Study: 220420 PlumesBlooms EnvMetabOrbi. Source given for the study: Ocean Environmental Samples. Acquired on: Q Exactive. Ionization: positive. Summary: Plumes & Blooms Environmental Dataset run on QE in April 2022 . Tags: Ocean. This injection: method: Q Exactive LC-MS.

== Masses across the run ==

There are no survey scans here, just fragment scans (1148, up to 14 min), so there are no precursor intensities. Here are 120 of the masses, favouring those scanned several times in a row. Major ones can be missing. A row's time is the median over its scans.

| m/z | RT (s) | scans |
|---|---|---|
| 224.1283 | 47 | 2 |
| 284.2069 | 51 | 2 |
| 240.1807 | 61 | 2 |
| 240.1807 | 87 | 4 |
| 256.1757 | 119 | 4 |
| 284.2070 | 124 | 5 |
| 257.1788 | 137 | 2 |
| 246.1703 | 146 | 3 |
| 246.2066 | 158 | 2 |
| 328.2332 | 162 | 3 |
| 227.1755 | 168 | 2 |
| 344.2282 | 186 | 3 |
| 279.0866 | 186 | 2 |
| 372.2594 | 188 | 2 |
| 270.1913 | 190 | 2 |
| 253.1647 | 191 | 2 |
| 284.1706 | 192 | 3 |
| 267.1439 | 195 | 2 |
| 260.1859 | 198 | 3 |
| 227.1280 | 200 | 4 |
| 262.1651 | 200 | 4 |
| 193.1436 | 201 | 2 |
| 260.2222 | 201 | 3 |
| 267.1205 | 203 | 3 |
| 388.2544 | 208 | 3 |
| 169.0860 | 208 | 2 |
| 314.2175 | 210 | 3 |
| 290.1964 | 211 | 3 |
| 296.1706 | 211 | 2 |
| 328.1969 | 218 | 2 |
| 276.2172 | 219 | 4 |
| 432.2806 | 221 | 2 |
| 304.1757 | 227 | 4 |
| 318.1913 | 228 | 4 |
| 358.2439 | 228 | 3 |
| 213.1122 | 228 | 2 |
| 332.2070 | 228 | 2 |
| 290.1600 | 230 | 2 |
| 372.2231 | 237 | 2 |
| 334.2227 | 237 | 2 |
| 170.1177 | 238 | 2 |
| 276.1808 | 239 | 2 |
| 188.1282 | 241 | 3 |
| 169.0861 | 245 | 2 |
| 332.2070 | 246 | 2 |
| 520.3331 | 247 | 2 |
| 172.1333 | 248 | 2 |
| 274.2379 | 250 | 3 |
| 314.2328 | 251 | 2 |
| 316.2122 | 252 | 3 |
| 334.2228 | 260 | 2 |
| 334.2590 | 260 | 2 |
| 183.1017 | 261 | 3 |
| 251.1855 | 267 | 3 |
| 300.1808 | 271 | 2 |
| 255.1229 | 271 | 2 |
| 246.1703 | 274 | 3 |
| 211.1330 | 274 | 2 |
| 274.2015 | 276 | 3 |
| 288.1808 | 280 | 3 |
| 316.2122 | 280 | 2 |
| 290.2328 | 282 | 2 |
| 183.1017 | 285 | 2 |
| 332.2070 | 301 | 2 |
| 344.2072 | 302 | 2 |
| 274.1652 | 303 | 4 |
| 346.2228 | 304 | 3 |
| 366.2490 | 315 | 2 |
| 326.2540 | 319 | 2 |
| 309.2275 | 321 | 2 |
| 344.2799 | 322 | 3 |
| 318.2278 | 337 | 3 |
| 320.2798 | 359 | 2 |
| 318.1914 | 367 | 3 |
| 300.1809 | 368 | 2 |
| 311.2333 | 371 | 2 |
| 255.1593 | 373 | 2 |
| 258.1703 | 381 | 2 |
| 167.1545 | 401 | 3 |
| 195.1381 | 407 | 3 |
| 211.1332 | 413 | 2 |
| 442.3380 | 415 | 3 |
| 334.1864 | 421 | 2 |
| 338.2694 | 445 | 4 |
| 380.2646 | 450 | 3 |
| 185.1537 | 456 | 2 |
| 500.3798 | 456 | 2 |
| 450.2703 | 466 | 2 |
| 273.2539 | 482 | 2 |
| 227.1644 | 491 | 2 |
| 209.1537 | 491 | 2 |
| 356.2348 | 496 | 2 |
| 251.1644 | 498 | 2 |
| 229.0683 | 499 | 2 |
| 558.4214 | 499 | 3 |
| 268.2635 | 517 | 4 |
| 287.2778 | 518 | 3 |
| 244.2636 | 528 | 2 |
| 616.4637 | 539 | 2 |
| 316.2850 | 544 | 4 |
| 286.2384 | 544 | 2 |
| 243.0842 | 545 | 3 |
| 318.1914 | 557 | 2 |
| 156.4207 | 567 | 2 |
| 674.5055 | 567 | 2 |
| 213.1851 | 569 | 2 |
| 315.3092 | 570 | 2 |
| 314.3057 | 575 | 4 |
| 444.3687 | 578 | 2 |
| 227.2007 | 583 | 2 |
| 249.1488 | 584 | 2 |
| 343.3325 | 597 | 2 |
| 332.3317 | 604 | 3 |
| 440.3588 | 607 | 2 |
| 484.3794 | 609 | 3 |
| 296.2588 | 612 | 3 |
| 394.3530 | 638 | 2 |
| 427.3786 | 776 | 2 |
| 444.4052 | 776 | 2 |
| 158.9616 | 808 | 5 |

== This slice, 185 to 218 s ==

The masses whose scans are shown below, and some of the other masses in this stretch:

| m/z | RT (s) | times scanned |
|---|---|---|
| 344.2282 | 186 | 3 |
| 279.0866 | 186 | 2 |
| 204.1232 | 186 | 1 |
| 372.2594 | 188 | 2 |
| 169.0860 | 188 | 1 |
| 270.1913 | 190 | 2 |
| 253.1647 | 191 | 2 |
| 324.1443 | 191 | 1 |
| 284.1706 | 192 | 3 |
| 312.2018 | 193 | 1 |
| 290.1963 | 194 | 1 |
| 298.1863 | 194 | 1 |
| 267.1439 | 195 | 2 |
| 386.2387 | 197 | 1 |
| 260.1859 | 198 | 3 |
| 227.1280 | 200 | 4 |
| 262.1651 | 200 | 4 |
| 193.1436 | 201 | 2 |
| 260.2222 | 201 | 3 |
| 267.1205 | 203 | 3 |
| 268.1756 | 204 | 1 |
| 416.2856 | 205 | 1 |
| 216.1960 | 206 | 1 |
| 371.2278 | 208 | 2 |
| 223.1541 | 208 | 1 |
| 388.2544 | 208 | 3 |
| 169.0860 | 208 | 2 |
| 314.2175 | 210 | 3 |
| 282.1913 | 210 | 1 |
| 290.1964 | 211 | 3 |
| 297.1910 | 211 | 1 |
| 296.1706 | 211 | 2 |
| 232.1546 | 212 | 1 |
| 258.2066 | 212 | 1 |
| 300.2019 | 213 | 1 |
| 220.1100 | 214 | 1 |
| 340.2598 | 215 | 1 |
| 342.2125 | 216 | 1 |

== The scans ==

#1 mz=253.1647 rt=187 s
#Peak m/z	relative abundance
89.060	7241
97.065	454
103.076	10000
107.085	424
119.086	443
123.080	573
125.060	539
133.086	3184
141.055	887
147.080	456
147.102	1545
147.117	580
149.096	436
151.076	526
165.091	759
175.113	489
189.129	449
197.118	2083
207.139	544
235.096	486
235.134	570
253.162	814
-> Likely 2,5,8,11,14-Pentaoxahexadecan-16-ol, COCCOCCOCCOCCOCCO (C11H24O6, [M+H]+). (p = 0.79). Class: Organooxygen compounds.
Annotated peaks:
89.060: C4H9O2+
97.065: C6H9O+
103.076: C5H11O2+
107.085: C8H11+
119.086: C9H11+
125.060: C7H9O2+
133.086: C6H13O3+
147.102: C7H15O3+
149.096: C10H13O+
151.076: C9H11O2+
165.091: C10H13O2+
253.162: C11H25O6+ (precursor)
Structure candidates for C11H24O6 [M+H]+, most likely first:
2,5,8,11,14-Pentaoxahexadecan-16-ol, COCCOCCOCCOCCOCCO (79%)
other (21%)

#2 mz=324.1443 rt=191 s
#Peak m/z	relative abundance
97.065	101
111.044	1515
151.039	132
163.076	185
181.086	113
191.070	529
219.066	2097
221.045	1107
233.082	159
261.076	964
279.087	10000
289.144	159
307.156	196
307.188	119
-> Tentative composition C16H22NO6+. (p = 0.83).
Annotated peaks:
111.044: C6H7O2+
191.070: C11H11O3+
219.066: C12H11O4+
221.045: C11H9O5+
261.076: C14H13O5+
279.087: C14H15O6+

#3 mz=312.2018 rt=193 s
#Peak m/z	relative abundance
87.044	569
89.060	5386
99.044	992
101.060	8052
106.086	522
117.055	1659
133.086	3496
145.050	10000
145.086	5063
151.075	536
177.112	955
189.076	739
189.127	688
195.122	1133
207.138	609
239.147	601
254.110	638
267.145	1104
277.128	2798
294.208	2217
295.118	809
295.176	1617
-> Likely formula C13H26O7 ([M+NH4]+, ion C13H30NO7+). (p = 0.95).
Annotated peaks:
87.044: C4H7O2+
89.060: C4H9O2+
99.044: C5H7O2+
101.060: C5H9O2+
117.055: C5H9O3+
133.086: C6H13O3+
145.050: C6H9O4+
145.086: C7H13O3+
151.075: C9H11O2+
177.112: C8H17O4+
195.122: C8H19O5+
267.145: C11H23O7+
295.176: C13H27O7+
Structure candidates for C13H26O7 [M+NH4]+, most likely first:
CCOC(=O)CCOCCOCCOCCOCCO (48%)
other (52%)

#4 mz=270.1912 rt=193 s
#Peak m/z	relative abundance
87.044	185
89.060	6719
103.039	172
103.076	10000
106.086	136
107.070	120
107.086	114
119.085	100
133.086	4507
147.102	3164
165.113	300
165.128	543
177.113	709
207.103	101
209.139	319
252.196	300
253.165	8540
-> Appears at about the same time as scan 1, and together they fit one molecule, C11H24O6, as [M+H]+ there and [M+NH4]+ here. [M+NH4]+ of C11H24O6: 2,5,8,11,14-Pentaoxahexadecan-16-ol, COCCOCCOCCOCCOCCO. (p = 0.95). Class: Organooxygen compounds.
Annotated peaks:
89.060: C4H9O2+
103.076: C5H11O2+
133.086: C6H13O3+
147.102: C7H15O3+
177.113: C8H17O4+
253.165: C11H25O6+
Structure candidates for C11H24O6 [M+NH4]+, most likely first:
2,5,8,11,14-Pentaoxahexadecan-16-ol, COCCOCCOCCOCCOCCO (95%)
other (5%)

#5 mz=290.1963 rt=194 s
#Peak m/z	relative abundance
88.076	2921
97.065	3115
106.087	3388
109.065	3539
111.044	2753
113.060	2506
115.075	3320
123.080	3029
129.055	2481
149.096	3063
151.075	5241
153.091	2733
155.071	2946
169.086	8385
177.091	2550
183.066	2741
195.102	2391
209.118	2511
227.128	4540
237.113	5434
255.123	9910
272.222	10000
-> Tentative composition C14H28NO5+. (p = 0.59).
Annotated peaks:
97.065: C6H9O+
109.065: C7H9O+
111.044: C6H7O2+
113.060: C6H9O2+
115.075: C6H11O2+
129.055: C6H9O3+
149.096: C10H13O+
151.075: C9H11O2+
153.091: C9H13O2+
155.071: C8H11O3+
177.091: C11H13O2+
195.102: C11H15O3+
209.118: C12H17O3+
227.128: C12H19O4+

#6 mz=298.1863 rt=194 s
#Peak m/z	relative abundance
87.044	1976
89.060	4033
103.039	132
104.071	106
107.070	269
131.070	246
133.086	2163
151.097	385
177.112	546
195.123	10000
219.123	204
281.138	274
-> Likely formula C12H24O7 ([M+NH4]+, ion C12H28NO7+). (p = 0.99).
Annotated peaks:
87.044: C4H7O2+
89.060: C4H9O2+
133.086: C6H13O3+
177.112: C8H17O4+
195.123: C8H19O5+
Structure candidates for C12H24O7 [M+NH4]+, most likely first:
O=CCOCCOCCOCCOCCOCCO (40%)
COC(=O)CCOCCOCCOCCOCCO (4%)
CC(C)(OCCOCCOCCOCCO)C(=O)O (in silico) (3%)
other (53%)

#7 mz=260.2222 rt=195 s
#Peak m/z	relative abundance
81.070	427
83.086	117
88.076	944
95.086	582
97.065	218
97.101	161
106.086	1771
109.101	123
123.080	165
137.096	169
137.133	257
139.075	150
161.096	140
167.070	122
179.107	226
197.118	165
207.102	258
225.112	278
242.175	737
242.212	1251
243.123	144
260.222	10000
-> Ion formula C14H30NO3+; adduct and structure open. (p = 0.99).
Annotated peaks:
81.070: C6H9+
83.086: C6H11+
88.076: C4H10NO+
95.086: C7H11+
97.065: C6H9O+
97.101: C7H13+
106.086: C4H12NO2+
109.101: C8H13+
137.096: C9H13O+
137.133: C10H17+
139.075: C8H11O2+
242.212: C14H28NO2+
260.222: C14H30NO3+ (precursor)

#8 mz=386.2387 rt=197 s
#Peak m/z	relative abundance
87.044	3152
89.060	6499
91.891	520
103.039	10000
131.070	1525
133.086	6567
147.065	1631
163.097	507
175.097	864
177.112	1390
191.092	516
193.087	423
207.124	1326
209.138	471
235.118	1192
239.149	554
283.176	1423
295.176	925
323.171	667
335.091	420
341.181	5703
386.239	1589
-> Likely formula C16H32O9 ([M+NH4]+, ion C16H36NO9+). (p = 0.96).
Annotated peaks:
87.044: C4H7O2+
89.060: C4H9O2+
103.039: C4H7O3+
131.070: C6H11O3+
133.086: C6H13O3+
147.065: C6H11O4+
163.097: C7H15O4+
175.097: C8H15O4+
177.112: C8H17O4+
191.092: C8H15O5+
207.124: C9H19O5+
209.138: C9H21O5+
239.149: C10H23O6+
283.176: C12H27O7+
295.176: C13H27O7+
323.171: C14H27O8+
341.181: C14H29O9+
386.239: C16H36NO9+ (precursor)
Structure candidates for C16H32O9 [M+NH4]+, most likely first:
CCOC(=O)COCCOCCOCCOCCOCCOCCO (14%)
other (86%)

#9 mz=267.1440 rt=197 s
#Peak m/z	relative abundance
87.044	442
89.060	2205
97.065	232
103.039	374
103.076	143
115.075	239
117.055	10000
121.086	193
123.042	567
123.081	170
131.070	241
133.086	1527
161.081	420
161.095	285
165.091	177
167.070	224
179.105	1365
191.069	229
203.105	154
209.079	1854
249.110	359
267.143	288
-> Likely formula C11H22O7 ([M+H]+, ion C11H23O7+). (p = 0.99). Class: Carboxylic acids and derivatives.
Annotated peaks:
87.044: C4H7O2+
89.060: C4H9O2+
117.055: C5H9O3+
133.086: C6H13O3+
161.081: C7H13O4+
267.143: C11H23O7+ (precursor)
Structure candidates for C11H22O7 [M+H]+, most likely first:
COC(=O)COCCOCCOCCOCCO (34%)
other (66%)

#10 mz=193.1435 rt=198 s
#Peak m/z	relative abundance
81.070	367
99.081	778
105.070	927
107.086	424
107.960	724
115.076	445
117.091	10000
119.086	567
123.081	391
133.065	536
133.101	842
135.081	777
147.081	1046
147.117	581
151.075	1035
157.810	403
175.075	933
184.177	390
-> Likely formula C9H20O4 ([M+H]+, ion C9H21O4+). (p = 0.96).
Annotated peaks:
99.081: C6H11O+
105.070: C8H9+
107.086: C8H11+
115.076: C6H11O2+
117.091: C6H13O2+

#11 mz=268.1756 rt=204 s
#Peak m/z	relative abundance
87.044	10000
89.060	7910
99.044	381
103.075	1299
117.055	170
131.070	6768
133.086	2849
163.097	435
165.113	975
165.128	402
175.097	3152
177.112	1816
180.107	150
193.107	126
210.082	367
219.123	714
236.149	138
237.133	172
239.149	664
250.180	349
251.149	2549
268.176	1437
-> Likely formula C11H22O6 ([M+NH4]+, ion C11H26NO6+). (p = 0.95).
Annotated peaks:
87.044: C4H7O2+
89.060: C4H9O2+
103.075: C5H11O2+
131.070: C6H11O3+
133.086: C6H13O3+
163.097: C7H15O4+
165.113: C7H17O4+
175.097: C8H15O4+
177.112: C8H17O4+
219.123: C10H19O5+
239.149: C10H23O6+
251.149: C11H23O6+
268.176: C11H26NO6+ (precursor)
Structure candidates for C11H22O6 [M+NH4]+, most likely first:
COCCOCCOCCOCCOCC=O (22%)
methyl 3-[2-[2-(2-methoxyethoxy)ethoxy]ethoxy]propanoate, COCCOCCOCCOCCC(=O)OC (14%)
other (64%)

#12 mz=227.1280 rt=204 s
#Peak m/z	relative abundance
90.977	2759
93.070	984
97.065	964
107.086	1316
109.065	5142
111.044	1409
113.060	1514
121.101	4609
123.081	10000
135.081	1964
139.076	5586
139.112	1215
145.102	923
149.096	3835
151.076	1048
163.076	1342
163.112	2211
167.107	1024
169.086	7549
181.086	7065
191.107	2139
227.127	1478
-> Ion formula C12H19O4+; adduct and structure open. (p = 1.00).
Annotated peaks:
93.070: C7H9+
97.065: C6H9O+
107.086: C8H11+
109.065: C7H9O+
111.044: C6H7O2+
113.060: C6H9O2+
121.101: C9H13+
135.081: C9H11O+
139.076: C8H11O2+
139.112: C9H15O+
145.102: C11H13+
149.096: C10H13O+
151.076: C9H11O2+
163.076: C10H11O2+
163.112: C11H15O+
167.107: C10H15O2+
169.086: C9H13O3+
181.086: C10H13O3+
191.107: C12H15O2+
227.127: C12H19O4+ (precursor)

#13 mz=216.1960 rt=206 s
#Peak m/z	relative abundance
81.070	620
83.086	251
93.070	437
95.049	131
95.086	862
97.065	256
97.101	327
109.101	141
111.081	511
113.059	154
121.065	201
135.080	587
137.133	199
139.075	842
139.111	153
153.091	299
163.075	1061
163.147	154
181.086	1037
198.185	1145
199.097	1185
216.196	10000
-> Tentative composition C12H26NO2+.

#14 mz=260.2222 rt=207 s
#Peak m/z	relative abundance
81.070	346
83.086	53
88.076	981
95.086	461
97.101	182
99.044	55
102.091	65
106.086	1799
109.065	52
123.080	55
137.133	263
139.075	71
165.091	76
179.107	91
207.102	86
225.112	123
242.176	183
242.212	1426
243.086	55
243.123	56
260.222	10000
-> Ion formula C14H30NO3+; adduct and structure open. (p = 0.99).
Annotated peaks:
81.070: C6H9+
88.076: C4H10NO+
95.086: C7H11+
97.101: C7H13+
106.086: C4H12NO2+
137.133: C10H17+
242.212: C14H28NO2+
260.222: C14H30NO3+ (precursor)

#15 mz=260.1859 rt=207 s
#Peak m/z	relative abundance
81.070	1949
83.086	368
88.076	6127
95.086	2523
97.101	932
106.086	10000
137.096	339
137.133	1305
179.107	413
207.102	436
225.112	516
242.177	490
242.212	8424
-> Ion formula C13H26NO4+; adduct and structure open. (p = 1.00).
Annotated peaks:
81.070: C6H9+
88.076: C4H10NO+
95.086: C7H11+
97.101: C7H13+
106.086: C4H12NO2+
137.133: C10H17+
179.107: C11H15O2+

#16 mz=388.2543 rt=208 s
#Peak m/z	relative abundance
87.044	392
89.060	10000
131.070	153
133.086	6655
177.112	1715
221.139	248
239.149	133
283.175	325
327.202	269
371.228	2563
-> [M+NH4]+ of C16H34O9: Octaethylene glycol, OCCOCCOCCOCCOCCOCCOCCOCCO. (p = 0.91). Class: Organooxygen compounds.
Annotated peaks:
89.060: C4H9O2+
133.086: C6H13O3+
177.112: C8H17O4+
371.228: C16H35O9+
Structure candidates for C16H34O9 [M+NH4]+, most likely first:
Octaethylene glycol, OCCOCCOCCOCCOCCOCCOCCOCCO (91%)
other (9%)

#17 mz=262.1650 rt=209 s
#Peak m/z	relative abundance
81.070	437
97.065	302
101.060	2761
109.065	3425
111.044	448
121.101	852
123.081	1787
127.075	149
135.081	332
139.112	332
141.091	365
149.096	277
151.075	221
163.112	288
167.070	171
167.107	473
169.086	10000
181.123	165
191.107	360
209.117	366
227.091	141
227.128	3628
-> Ion formula C12H24NO5+; adduct and structure open. (p = 1.00).
Annotated peaks:
81.070: C6H9+
101.060: C5H9O2+
109.065: C7H9O+
111.044: C6H7O2+
121.101: C9H13+
167.107: C10H15O2+
169.086: C9H13O3+
227.128: C12H19O4+

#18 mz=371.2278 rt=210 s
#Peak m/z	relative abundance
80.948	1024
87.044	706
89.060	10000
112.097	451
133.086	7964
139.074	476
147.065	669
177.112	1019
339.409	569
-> Appears at about the same time as scan 16, and together they fit one molecule, C16H34O9, as [M+NH4]+ there and [M+H]+ here. [M+H]+ of C16H34O9: Octaethylene glycol, OCCOCCOCCOCCOCCOCCOCCOCCO. (p = 0.91).
Annotated peaks:
87.044: C4H7O2+
89.060: C4H9O2+
133.086: C6H13O3+
147.065: C6H11O4+
177.112: C8H17O4+
Structure candidates for C16H34O9 [M+H]+, most likely first:
Octaethylene glycol, OCCOCCOCCOCCOCCOCCOCCOCCO (91%)
other (9%)

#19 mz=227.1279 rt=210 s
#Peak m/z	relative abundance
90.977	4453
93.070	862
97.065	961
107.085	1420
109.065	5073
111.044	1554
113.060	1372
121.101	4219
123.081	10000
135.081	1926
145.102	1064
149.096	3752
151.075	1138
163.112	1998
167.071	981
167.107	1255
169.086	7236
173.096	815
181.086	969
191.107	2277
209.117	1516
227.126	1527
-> Ion formula C12H19O4+; adduct and structure open. (p = 1.00).
Annotated peaks:
93.070: C7H9+
97.065: C6H9O+
107.085: C8H11+
109.065: C7H9O+
111.044: C6H7O2+
113.060: C6H9O2+
121.101: C9H13+
135.081: C9H11O+
145.102: C11H13+
149.096: C10H13O+
151.075: C9H11O2+
163.112: C11H15O+
167.071: C9H11O3+
167.107: C10H15O2+
169.086: C9H13O3+
173.096: C12H13O+
181.086: C10H13O3+
191.107: C12H15O2+
209.117: C12H17O3+
227.126: C12H19O4+ (precursor)

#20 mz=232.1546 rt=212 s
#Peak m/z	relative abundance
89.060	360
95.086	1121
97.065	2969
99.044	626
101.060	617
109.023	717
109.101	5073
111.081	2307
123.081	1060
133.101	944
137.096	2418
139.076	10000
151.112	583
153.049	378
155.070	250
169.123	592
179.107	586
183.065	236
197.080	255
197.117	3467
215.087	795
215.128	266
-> Ion formula C11H22NO4+; adduct and structure open. (p = 1.00).
Annotated peaks:
95.086: C7H11+
97.065: C6H9O+
99.044: C5H7O2+
101.060: C5H9O2+
109.101: C8H13+
111.081: C7H11O+
133.101: C10H13+
137.096: C9H13O+
139.076: C8H11O2+
151.112: C10H15O+
169.123: C10H17O2+
179.107: C11H15O2+
197.117: C11H17O3+

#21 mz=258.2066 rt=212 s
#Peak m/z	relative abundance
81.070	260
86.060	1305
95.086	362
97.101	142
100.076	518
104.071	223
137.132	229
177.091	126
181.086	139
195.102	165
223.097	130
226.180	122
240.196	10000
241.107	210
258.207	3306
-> Ion formula C14H28NO3+; adduct and structure open. (p = 1.00).
Annotated peaks:
86.060: C4H8NO+
100.076: C5H10NO+
240.196: C14H26NO2+
258.207: C14H28NO3+ (precursor)

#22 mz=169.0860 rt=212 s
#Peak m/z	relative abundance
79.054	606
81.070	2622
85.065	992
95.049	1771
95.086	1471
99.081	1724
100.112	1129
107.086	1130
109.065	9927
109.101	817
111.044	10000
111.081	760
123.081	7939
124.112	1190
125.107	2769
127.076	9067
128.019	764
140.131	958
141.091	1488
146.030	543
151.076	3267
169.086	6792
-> Ion formula C9H13O3+; adduct and structure open. (p = 1.00).
Annotated peaks:
79.054: C6H7+
81.070: C6H9+
85.065: C5H9O+
95.049: C6H7O+
95.086: C7H11+
99.081: C6H11O+
107.086: C8H11+
109.065: C7H9O+
111.044: C6H7O2+
111.081: C7H11O+
127.076: C7H11O2+
141.091: C8H13O2+
151.076: C9H11O2+
169.086: C9H13O3+ (precursor)

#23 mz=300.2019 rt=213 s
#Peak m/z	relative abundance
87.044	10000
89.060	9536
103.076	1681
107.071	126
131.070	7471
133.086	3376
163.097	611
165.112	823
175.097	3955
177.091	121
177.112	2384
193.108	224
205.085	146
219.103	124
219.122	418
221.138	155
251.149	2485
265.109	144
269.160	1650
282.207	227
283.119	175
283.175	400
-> Likely formula C12H26O7 ([M+NH4]+, ion C12H30NO7+). (p = 0.98).
Annotated peaks:
87.044: C4H7O2+
89.060: C4H9O2+
103.076: C5H11O2+
131.070: C6H11O3+
133.086: C6H13O3+
163.097: C7H15O4+
165.112: C7H17O4+
219.122: C10H19O5+
251.149: C11H23O6+
269.160: C11H25O7+
Structure candidates for C12H26O7 [M+NH4]+, most likely first:
COC(COCCOCCOCCOCCO)OC (27%)
other (73%)

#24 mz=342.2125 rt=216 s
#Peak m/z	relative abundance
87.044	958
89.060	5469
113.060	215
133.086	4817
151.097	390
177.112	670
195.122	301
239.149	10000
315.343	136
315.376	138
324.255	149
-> Likely formula C14H28O8 ([M+NH4]+, ion C14H32NO8+). (p = 0.85).
Annotated peaks:
87.044: C4H7O2+
89.060: C4H9O2+
133.086: C6H13O3+
177.112: C8H17O4+
239.149: C10H23O6+
Structure candidates for C14H28O8 [M+NH4]+, most likely first:
COC(=O)CCOCCOCCOCCOCCOCCO (5%)
CC(C)(OCCOCCOCCOCCOCCO)C(=O)O (in silico) (4%)
formylmethyl hexaethylene glycol, O=CCOCCOCCOCCOCCOCCOCCO (3%)
other (88%)

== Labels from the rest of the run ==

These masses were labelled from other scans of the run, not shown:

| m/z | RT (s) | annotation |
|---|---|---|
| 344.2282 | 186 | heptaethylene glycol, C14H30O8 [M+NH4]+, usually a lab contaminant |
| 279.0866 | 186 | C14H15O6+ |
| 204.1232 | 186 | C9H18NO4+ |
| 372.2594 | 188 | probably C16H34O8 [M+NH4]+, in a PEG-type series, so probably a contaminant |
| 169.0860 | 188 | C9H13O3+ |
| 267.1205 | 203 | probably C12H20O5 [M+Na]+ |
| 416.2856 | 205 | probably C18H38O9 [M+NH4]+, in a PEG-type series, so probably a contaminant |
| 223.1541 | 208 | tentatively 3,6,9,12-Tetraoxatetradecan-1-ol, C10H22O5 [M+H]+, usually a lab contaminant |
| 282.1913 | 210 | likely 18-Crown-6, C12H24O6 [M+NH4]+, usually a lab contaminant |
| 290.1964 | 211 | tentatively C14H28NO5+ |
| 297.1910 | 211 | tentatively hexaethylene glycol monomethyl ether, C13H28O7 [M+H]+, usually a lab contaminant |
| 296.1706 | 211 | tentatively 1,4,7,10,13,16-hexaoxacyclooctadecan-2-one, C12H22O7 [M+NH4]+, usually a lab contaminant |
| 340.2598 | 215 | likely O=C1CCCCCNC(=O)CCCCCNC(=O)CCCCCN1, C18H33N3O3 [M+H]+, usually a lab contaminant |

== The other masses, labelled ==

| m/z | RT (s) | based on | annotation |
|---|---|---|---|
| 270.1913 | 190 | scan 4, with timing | probably [M+NH4]+ of the molecule that gives 253.1647 (likely 2,5,8,11,14-Pentaoxahexadecan-16-ol), usually a lab contaminant |
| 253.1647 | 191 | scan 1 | likely 2,5,8,11,14-Pentaoxahexadecan-16-ol, C11H24O6 [M+H]+, usually a lab contaminant |
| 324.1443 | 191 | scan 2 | tentatively C16H22NO6+ |
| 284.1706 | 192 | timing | probably [M+NH4]+ of the molecule that gives 267.1439 (C11H22O7) |
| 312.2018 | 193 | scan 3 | probably C13H26O7 [M+NH4]+ |
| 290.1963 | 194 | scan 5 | tentatively C14H28NO5+ |
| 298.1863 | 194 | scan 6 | probably C12H24O7 [M+NH4]+ |
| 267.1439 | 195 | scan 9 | probably C11H22O7 [M+H]+ |
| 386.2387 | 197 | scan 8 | probably C16H32O9 [M+NH4]+ |
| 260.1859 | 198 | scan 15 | C13H26NO4+ |
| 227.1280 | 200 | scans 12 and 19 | C12H19O4+ |
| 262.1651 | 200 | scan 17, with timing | probably [M+NH4]+ of the molecule that gives 267.1205 (C12H20O5) |
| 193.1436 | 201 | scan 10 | probably C9H20O4 [M+H]+ |
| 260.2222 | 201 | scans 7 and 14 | C14H30NO3+ |
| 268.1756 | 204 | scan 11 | probably C11H22O6 [M+NH4]+ |
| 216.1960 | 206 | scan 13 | tentatively C12H26NO2+ |
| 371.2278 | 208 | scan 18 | Octaethylene glycol, C16H34O9 [M+H]+, usually a lab contaminant |
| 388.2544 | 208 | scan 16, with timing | probably [M+NH4]+ of the molecule that gives 371.2278 (Octaethylene glycol), usually a lab contaminant |
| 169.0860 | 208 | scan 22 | C9H13O3+ |
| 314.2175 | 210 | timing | probably [M+NH4]+ of the molecule that gives 297.1910 (tentatively hexaethylene glycol monomethyl ether), usually a lab contaminant |
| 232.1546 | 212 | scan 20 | C11H22NO4+ |
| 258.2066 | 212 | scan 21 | C14H28NO3+ |
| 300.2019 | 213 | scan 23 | probably C12H26O7 [M+NH4]+ |
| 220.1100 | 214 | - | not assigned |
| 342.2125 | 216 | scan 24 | probably C14H28O8 [M+NH4]+ |

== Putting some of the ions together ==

- At 191 s, 2 masses probably come from one molecule, likely 2,5,8,11,14-Pentaoxahexadecan-16-ol (C11H24O6), usually a lab contaminant: 253.1647 [M+H]+ and 270.1913 [M+NH4]+.
- At 195 s, 2 masses probably come from one molecule, C11H22O7: 267.1439 [M+H]+ and 284.1706 [M+NH4]+.
- At 203 s, 2 masses probably come from one molecule, C12H20O5: 267.1205 [M+Na]+ and 262.1651 [M+NH4]+.
- At 208 s, 2 masses probably come from one molecule, Octaethylene glycol (C16H34O9), usually a lab contaminant: 371.2278 [M+H]+ and 388.2544 [M+NH4]+.
- At 211 s, 2 masses probably come from one molecule, tentatively hexaethylene glycol monomethyl ether (C13H28O7), usually a lab contaminant: 297.1910 [M+H]+ and 314.2175 [M+NH4]+.